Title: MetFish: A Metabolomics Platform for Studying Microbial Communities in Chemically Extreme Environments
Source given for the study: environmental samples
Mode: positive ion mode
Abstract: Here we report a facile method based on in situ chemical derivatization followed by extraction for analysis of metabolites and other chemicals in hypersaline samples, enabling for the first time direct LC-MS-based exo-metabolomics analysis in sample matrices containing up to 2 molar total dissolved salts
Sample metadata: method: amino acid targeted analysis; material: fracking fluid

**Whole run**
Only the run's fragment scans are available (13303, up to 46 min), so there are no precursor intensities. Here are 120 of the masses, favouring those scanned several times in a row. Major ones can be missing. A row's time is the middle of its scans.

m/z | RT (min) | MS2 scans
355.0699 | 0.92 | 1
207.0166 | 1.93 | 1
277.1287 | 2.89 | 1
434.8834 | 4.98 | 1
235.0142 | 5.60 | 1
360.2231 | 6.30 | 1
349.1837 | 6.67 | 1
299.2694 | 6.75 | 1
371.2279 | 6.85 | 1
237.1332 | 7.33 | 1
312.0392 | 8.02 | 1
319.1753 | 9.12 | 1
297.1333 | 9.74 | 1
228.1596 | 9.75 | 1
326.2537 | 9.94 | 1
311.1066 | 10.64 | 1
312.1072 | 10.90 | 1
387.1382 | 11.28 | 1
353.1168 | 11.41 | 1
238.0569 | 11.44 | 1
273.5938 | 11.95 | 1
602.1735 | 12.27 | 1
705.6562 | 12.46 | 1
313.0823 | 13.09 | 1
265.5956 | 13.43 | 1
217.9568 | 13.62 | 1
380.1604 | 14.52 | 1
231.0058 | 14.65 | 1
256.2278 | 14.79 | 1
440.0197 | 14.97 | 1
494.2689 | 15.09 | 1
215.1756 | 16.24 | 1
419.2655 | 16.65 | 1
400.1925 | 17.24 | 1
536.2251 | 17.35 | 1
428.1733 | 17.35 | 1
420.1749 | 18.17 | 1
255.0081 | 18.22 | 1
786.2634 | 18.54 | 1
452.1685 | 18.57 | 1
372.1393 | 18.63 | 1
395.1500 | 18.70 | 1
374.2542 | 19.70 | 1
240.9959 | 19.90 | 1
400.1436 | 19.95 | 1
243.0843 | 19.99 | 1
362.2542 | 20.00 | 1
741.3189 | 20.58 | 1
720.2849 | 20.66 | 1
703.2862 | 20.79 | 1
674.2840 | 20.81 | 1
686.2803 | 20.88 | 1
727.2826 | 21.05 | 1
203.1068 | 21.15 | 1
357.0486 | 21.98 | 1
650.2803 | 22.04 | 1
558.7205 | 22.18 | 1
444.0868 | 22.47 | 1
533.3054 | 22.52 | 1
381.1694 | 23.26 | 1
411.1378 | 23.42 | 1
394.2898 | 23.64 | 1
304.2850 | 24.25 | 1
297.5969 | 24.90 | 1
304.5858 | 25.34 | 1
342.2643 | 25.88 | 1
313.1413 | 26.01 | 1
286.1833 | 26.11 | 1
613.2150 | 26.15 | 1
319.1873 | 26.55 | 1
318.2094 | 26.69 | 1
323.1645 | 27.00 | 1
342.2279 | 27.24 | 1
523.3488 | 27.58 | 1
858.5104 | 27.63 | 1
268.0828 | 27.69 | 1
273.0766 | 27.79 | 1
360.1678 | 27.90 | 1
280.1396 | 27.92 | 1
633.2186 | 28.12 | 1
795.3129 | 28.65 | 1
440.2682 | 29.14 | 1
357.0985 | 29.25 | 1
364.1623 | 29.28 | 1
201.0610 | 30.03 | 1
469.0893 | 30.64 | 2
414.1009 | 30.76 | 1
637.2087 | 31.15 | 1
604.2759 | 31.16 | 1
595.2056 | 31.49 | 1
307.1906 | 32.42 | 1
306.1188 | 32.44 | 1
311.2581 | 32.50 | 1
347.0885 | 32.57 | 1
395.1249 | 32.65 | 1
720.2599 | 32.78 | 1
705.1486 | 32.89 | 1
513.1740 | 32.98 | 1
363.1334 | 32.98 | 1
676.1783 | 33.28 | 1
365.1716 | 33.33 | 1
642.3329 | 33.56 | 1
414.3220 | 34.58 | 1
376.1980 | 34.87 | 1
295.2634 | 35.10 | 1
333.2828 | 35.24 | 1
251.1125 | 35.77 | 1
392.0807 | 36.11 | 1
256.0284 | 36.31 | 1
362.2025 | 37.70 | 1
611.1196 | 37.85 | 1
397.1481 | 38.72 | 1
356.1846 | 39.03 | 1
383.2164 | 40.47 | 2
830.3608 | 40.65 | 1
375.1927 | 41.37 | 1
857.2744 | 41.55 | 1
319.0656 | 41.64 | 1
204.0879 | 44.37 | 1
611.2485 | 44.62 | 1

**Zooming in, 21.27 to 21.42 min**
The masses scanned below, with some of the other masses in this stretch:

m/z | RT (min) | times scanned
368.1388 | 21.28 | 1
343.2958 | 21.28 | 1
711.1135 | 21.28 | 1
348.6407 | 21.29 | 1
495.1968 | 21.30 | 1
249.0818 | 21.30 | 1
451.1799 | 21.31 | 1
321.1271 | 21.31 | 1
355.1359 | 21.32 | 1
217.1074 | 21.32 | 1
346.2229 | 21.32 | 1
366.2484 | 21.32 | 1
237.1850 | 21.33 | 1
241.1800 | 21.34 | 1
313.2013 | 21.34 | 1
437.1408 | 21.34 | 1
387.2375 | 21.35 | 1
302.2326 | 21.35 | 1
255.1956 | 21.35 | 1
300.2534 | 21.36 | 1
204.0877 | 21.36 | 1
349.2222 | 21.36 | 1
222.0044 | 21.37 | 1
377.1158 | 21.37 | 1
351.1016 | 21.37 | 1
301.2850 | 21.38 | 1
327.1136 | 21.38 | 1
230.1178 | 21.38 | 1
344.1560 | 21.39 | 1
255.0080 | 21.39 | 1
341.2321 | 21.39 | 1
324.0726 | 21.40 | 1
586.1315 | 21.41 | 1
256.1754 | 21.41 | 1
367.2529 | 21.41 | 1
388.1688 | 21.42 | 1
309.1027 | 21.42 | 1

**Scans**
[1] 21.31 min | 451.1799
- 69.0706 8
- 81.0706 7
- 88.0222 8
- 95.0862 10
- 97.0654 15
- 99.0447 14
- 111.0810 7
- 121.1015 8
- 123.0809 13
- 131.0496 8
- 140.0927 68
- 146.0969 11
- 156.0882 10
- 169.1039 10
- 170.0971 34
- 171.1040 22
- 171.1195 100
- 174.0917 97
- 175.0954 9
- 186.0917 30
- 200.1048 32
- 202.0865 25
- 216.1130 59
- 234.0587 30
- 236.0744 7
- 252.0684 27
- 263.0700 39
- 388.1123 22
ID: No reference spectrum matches. No formula scored well. By mass alone: 146.0969 C10H12N+, 123.0809 C8H11O+, 121.1015 C9H13+, 111.0810 C7H11O+, 99.0447 C5H7O2+, 97.0654 C6H9O+, 95.0862 C7H11+, 81.0706 C6H9+, 69.0706 C5H9+.

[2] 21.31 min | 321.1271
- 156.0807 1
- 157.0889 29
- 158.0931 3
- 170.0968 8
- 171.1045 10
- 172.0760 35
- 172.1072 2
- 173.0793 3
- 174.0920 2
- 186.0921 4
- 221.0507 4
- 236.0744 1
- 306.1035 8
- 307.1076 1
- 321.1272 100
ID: Tentative composition C16H21N2O3S+. This ion alone may not settle the call. (p = 0.63).
Annotated peaks:
- 157.0889: C11H11N+•
- 172.0760: C11H10NO+
- 186.0921: C12H12NO+
- 221.0507: C11H11NO2S+•
- 321.1272: precursor

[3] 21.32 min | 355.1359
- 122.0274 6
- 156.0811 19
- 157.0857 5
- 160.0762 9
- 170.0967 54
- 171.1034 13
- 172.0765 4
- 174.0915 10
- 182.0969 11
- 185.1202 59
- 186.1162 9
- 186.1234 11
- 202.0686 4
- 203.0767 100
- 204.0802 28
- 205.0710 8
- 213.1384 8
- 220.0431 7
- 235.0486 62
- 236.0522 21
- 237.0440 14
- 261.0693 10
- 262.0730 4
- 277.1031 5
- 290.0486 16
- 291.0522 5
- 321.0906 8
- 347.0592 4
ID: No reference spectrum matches. No formula scored well.

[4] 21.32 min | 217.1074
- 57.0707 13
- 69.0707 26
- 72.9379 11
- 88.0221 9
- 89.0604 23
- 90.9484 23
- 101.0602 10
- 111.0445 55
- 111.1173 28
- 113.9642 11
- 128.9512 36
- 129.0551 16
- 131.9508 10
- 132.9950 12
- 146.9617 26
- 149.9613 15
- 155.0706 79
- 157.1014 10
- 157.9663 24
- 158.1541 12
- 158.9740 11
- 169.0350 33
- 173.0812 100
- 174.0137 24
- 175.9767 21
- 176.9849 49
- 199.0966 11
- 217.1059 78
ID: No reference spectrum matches. No formula scored well. Neutral losses: H2O to 199.0966. By mass alone: 129.0551 C6H9O3+, 111.1173 C8H15+, 111.0445 C6H7O2+, 101.0602 C5H9O2+, 89.0604 C4H9O2+, 69.0707 C5H9+, 57.0707 C4H9+.

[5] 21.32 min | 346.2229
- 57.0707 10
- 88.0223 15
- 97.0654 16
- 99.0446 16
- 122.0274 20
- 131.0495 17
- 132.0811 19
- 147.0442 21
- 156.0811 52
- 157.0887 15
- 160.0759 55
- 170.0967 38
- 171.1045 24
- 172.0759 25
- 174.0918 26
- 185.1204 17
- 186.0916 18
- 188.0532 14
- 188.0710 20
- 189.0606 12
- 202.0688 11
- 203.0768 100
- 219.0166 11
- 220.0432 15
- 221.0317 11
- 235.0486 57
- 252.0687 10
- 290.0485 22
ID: Tentative composition C17H32NO6+. This spectrum alone may not be enough to confirm it. (p = 0.72).
Annotated peaks:
- 57.0707: C4H9+
- 97.0654: C6H9O+
- 99.0446: C5H7O2+
- 131.0495: C9H7O+
- 147.0442: C9H7O2+
- 156.0811: C11H10N+
- 157.0887: C11H11N+•
- 160.0759: C10H10NO+
- 172.0759: C11H10NO+
- 185.1204: C13H15N+•
- 186.0916: C12H12NO+
- 188.0710: C11H10NO2+

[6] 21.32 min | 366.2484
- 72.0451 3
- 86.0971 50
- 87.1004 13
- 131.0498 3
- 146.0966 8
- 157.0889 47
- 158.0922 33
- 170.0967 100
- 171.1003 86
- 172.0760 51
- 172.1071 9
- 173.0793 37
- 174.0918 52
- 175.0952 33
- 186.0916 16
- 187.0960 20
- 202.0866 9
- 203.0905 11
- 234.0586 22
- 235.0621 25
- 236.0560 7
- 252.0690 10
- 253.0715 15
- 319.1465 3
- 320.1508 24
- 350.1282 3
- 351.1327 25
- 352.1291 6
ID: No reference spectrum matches. No formula scored well. By mass alone: 146.0966 C10H12N+, 86.0971 C5H12N+.

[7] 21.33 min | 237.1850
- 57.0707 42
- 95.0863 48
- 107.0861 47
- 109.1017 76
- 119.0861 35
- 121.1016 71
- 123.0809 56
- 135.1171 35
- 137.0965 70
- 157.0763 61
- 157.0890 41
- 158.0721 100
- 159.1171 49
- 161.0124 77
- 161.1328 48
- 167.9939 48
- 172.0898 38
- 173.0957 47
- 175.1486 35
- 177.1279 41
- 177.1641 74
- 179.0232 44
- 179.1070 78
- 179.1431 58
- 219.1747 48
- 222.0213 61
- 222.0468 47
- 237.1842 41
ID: The ion is C15H25O2+. (p = 1.00).
Annotated peaks:
- 57.0707: C4H9+
- 95.0863: C7H11+
- 107.0861: C8H11+
- 109.1017: C8H13+
- 119.0861: C9H11+
- 121.1016: C9H13+
- 123.0809: C8H11O+
- 135.1171: C10H15+
- 137.0965: C9H13O+
- 159.1171: C12H15+
- 161.1328: C12H17+ loss of C3H8O2
- 175.1486: C13H19+ loss of C2H6O2
- 177.1279: C12H17O+ loss of C3H8O
- 177.1641: C13H21+ loss of C2H4O2
- 179.1070: C11H15O2+ loss of C4H10
- 179.1431: C12H19O+ loss of C3H6O
- 219.1747: C15H23O+ loss of H2O
- 237.1842: precursor

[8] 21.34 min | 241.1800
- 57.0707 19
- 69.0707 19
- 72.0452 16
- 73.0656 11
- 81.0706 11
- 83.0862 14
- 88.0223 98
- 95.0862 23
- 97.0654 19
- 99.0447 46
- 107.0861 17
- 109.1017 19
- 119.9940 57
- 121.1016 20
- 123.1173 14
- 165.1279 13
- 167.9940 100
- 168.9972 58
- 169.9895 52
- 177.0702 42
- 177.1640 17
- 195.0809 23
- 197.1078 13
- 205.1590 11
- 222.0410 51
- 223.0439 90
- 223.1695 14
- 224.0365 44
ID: Tentative composition C14H25O3+. Much of the strong signal is not assigned to this ion.

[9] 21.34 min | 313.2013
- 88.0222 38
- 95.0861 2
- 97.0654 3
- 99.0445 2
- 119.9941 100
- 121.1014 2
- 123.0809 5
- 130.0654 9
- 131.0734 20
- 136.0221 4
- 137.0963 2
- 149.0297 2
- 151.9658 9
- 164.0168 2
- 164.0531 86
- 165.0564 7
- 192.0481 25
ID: The ion is C17H29O5+. This ion alone may not settle the call. Much of the strong signal is not assigned to this ion.

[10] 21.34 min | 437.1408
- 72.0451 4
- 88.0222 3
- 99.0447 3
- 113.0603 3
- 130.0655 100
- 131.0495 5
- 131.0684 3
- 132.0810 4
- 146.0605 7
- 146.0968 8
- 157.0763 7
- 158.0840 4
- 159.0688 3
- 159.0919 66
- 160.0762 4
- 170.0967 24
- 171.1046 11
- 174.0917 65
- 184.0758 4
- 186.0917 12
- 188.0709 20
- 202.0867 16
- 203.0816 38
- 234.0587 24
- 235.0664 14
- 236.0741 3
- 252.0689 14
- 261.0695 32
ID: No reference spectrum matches. No formula scored well. By mass alone: 159.0919 C10H11N2+, 157.0763 C10H9N2+, 146.0968 C10H12N+, 130.0655 C9H8N+.

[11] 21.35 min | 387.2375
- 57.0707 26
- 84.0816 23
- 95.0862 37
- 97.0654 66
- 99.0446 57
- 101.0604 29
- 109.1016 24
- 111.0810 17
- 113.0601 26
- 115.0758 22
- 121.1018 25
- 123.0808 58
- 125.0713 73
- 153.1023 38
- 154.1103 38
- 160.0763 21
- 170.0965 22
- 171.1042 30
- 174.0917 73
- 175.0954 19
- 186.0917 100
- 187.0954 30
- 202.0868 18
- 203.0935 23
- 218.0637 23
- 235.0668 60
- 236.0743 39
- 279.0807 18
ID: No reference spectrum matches. No formula scored well. By mass alone: 123.0808 C8H11O+, 121.1018 C9H13+, 115.0758 C6H11O2+, 113.0601 C6H9O2+, 111.0810 C7H11O+, 109.1016 C8H13+, 101.0604 C5H9O2+, 99.0446 C5H7O2+, 97.0654 C6H9O+, 95.0862 C7H11+, 84.0816 C5H10N+, 57.0707 C4H9+.

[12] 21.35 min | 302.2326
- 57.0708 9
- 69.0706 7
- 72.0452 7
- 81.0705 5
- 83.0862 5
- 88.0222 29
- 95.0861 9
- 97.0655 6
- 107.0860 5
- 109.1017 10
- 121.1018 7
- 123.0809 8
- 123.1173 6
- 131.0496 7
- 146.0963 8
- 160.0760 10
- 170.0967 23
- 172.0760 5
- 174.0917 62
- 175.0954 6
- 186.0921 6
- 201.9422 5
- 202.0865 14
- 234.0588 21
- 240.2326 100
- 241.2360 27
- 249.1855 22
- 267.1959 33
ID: Tentative composition C16H32NO4+. Much of the strong signal is not assigned to this ion.

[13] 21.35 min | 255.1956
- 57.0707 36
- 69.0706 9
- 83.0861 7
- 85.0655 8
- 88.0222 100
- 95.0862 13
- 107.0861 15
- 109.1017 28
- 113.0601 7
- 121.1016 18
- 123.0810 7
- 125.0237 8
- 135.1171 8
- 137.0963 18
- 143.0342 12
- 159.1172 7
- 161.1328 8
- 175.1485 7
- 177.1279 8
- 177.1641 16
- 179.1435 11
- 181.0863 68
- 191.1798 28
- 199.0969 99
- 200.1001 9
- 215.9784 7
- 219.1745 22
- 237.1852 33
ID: Likely formula C15H26O3 ([M+H]+, ion C15H27O3+). Much of the strong signal is not assigned to this ion.

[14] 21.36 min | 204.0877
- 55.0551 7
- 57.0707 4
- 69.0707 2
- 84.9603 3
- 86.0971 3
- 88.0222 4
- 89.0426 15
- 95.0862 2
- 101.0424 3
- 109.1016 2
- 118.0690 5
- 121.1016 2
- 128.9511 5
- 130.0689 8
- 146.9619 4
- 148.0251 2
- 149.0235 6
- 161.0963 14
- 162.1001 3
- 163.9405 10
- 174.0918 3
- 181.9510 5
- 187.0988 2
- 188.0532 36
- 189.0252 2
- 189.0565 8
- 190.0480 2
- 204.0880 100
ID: Tentative composition C9H18NS2+. This spectrum alone may not be enough to confirm it.

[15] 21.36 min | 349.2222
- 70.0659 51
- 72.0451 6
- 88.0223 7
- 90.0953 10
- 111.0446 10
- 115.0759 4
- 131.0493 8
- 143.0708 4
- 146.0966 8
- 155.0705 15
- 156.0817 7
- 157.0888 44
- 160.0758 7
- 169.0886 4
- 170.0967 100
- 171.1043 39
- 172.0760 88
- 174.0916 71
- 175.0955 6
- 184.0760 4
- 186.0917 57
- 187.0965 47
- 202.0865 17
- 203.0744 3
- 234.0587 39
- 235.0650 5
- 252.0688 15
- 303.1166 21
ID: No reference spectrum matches. No formula scored well. By mass alone: 146.0966 C10H12N+, 111.0446 C6H7O2+, 72.0451 C3H6NO+, 70.0659 C4H8N+.

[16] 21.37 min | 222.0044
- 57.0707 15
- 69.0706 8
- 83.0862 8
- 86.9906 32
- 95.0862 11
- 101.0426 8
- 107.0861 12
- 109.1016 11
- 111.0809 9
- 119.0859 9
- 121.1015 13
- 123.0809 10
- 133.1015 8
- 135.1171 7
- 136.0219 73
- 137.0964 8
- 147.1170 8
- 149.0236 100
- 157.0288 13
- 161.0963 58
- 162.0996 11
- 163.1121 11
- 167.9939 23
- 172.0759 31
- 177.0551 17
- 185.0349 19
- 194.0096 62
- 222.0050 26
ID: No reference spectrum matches. No formula scored well. Neutral losses: CO to 194.0096.

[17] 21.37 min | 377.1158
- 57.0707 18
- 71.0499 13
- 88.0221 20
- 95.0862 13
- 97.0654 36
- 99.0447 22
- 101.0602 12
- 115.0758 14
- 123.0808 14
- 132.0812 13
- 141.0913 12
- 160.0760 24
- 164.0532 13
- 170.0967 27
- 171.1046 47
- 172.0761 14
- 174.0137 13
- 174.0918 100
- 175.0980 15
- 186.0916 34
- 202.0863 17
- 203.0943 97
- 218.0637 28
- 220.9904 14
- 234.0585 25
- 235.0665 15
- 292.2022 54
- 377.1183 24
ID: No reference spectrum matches. No formula scored well. By mass alone: 132.0812 C9H10N+, 115.0758 C6H11O2+, 101.0602 C5H9O2+, 99.0447 C5H7O2+, 97.0654 C6H9O+, 95.0862 C7H11+, 71.0499 C4H7O+, 57.0707 C4H9+.

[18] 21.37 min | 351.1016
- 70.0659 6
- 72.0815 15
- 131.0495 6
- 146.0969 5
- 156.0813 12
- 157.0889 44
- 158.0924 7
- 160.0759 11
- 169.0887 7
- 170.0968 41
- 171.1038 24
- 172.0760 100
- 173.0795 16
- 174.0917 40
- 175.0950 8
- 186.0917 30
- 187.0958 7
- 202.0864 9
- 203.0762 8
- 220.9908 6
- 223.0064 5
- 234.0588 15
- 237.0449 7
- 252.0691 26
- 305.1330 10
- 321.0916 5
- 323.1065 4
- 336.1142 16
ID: Likely formula C16H18N2O5S ([M+H]+, ion C16H19N2O5S+). (p = 0.96).
Annotated peaks:
- 70.0659: C4H8N+
- 72.0815: C4H10N+
- 131.0495: C9H7O+
- 146.0969: C10H12N+
- 156.0813: C11H10N+
- 157.0889: C11H11N+•
- 160.0759: C10H10NO+
- 172.0760: C11H10NO+
- 186.0917: C12H12NO+
- 202.0864: C12H12NO2+
- 223.0064: C10H7O4S+
- 234.0588: C12H12NO2S+
- 321.0916: C15H17N2O4S+ loss of CH2O
- 323.1065: C15H19N2O4S+ loss of CO

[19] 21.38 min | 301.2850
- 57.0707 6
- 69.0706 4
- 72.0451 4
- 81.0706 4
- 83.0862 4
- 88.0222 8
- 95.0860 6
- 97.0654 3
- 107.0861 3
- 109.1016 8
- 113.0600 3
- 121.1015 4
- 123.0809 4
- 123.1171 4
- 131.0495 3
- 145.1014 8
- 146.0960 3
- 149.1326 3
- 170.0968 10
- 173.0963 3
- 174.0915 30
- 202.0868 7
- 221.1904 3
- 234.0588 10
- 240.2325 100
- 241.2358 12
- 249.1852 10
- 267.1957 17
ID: Likely formula C17H36N2O2 ([M+H]+, ion C17H37N2O2+). (p = 0.81).
Annotated peaks:
- 57.0707: C4H9+
- 69.0706: C5H9+
- 95.0860: C7H11+
- 109.1016: C8H13+
- 123.0809: C8H11O+
- 145.1014: C11H13+
- 240.2325: C15H30NO+ loss of C2H7NO

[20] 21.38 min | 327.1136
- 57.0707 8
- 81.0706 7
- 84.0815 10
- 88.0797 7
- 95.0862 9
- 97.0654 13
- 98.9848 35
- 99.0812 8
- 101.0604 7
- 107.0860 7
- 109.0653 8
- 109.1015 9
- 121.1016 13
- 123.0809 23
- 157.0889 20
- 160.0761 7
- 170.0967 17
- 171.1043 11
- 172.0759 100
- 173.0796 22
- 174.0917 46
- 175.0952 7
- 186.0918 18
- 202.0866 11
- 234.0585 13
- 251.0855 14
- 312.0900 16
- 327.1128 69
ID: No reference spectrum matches. No formula scored well. By mass alone: 123.0809 C8H11O+, 121.1016 C9H13+, 109.1015 C8H13+, 109.0653 C7H9O+, 107.0860 C8H11+, 101.0604 C5H9O2+, 99.0812 C6H11O+, 97.0654 C6H9O+, 95.0862 C7H11+, 84.0815 C5H10N+, 81.0706 C6H9+, 57.0707 C4H9+.

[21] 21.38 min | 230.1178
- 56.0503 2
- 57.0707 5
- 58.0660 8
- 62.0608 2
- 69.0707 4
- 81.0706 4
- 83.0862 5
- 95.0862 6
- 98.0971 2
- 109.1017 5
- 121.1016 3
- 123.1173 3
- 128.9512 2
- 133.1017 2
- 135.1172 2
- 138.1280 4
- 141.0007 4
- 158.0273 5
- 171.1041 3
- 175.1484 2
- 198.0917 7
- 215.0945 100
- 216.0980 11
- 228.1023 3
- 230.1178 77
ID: Likely formula C14H15NO2 ([M+H]+, ion C14H16NO2+). (p = 0.83).
Annotated peaks:
- 57.0707: C4H9+
- 58.0660: C3H8N+
- 69.0707: C5H9+
- 83.0862: C6H11+
- 95.0862: C7H11+
- 109.1017: C8H13+
- 198.0917: C13H12NO+ loss of CH4O
- 215.0945: C13H13NO2+•
- 230.1178: precursor

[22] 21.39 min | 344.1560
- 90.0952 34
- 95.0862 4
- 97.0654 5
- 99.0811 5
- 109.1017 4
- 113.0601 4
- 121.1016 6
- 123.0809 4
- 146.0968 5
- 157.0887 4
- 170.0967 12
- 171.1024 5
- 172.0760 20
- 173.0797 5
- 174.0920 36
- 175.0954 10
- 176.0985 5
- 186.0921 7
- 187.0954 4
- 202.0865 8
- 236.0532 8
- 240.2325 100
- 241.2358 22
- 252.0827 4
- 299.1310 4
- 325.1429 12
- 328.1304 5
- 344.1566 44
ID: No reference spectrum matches. No formula scored well. By mass alone: 121.1016 C9H13+, 97.0654 C6H9O+.

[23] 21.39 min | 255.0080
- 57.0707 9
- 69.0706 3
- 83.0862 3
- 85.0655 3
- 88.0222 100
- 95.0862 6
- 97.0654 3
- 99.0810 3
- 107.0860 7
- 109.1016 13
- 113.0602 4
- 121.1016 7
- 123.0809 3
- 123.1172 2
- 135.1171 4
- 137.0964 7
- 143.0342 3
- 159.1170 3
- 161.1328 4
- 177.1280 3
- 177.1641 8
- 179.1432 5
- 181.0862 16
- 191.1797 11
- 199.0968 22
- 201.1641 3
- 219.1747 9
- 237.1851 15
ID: Likely formula C10H10N2S3 ([M+H]+, ion C10H11N2S3+). (p = 0.85). Likely class: Benzothiazoles. This scan alone may not settle the call.
Annotated peaks:
- 88.0222: C3H6NS+
Structure candidates for C10H10N2S3 [M+H]+, most likely first:
- 1,3-benzothiazol-2-yl N,N-dimethylcarbamodithioate, CN(C)C(=S)Sc1nc2ccccc2s1, p=0.21
- other, p=0.79

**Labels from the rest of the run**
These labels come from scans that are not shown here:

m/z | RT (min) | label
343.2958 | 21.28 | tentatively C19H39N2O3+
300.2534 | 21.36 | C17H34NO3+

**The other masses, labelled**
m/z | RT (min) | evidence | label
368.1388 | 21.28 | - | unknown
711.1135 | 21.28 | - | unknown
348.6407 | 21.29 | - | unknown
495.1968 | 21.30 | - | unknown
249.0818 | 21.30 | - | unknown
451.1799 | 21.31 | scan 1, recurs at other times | unknown (perhaps background, or a peak's tail)
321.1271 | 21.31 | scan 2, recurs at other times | tentatively C16H21N2O3S+ (perhaps background, or a peak's tail)
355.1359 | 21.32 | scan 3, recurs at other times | unknown (perhaps background, or a peak's tail)
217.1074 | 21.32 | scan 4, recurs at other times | unknown (perhaps background, or a peak's tail)
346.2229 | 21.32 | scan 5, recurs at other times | tentatively C17H32NO6+ (perhaps background, or a peak's tail)
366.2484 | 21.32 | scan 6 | unknown
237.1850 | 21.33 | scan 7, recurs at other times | C15H25O2+ (perhaps background, or a peak's tail)
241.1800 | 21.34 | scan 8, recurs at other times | tentatively C14H25O3+ (the spectrum may be mixed) (perhaps background, or a peak's tail)
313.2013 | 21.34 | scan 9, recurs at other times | probably C17H29O5+ (the spectrum may be mixed) (perhaps background, or a peak's tail)
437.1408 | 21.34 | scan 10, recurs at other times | unknown (perhaps background, or a peak's tail)
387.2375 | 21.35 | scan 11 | unknown
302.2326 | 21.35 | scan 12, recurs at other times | tentatively C16H32NO4+ (the spectrum may be mixed) (perhaps background, or a peak's tail)
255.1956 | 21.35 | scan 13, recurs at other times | probably C15H26O3 [M+H]+ (the spectrum may be mixed) (perhaps background, or a peak's tail)
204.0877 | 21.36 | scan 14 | tentatively C9H18NS2+
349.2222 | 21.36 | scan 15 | unknown
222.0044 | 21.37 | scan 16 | unknown
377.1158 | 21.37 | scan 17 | unknown
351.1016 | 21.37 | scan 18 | probably C16H18N2O5S [M+H]+
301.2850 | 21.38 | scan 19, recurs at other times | probably C17H36N2O2 [M+H]+ (perhaps background, or a peak's tail)
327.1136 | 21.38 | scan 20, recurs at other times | unknown (perhaps background, or a peak's tail)
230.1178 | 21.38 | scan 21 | probably C14H15NO2 [M+H]+
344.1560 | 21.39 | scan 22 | unknown
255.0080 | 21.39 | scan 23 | probably C10H10N2S3 [M+H]+
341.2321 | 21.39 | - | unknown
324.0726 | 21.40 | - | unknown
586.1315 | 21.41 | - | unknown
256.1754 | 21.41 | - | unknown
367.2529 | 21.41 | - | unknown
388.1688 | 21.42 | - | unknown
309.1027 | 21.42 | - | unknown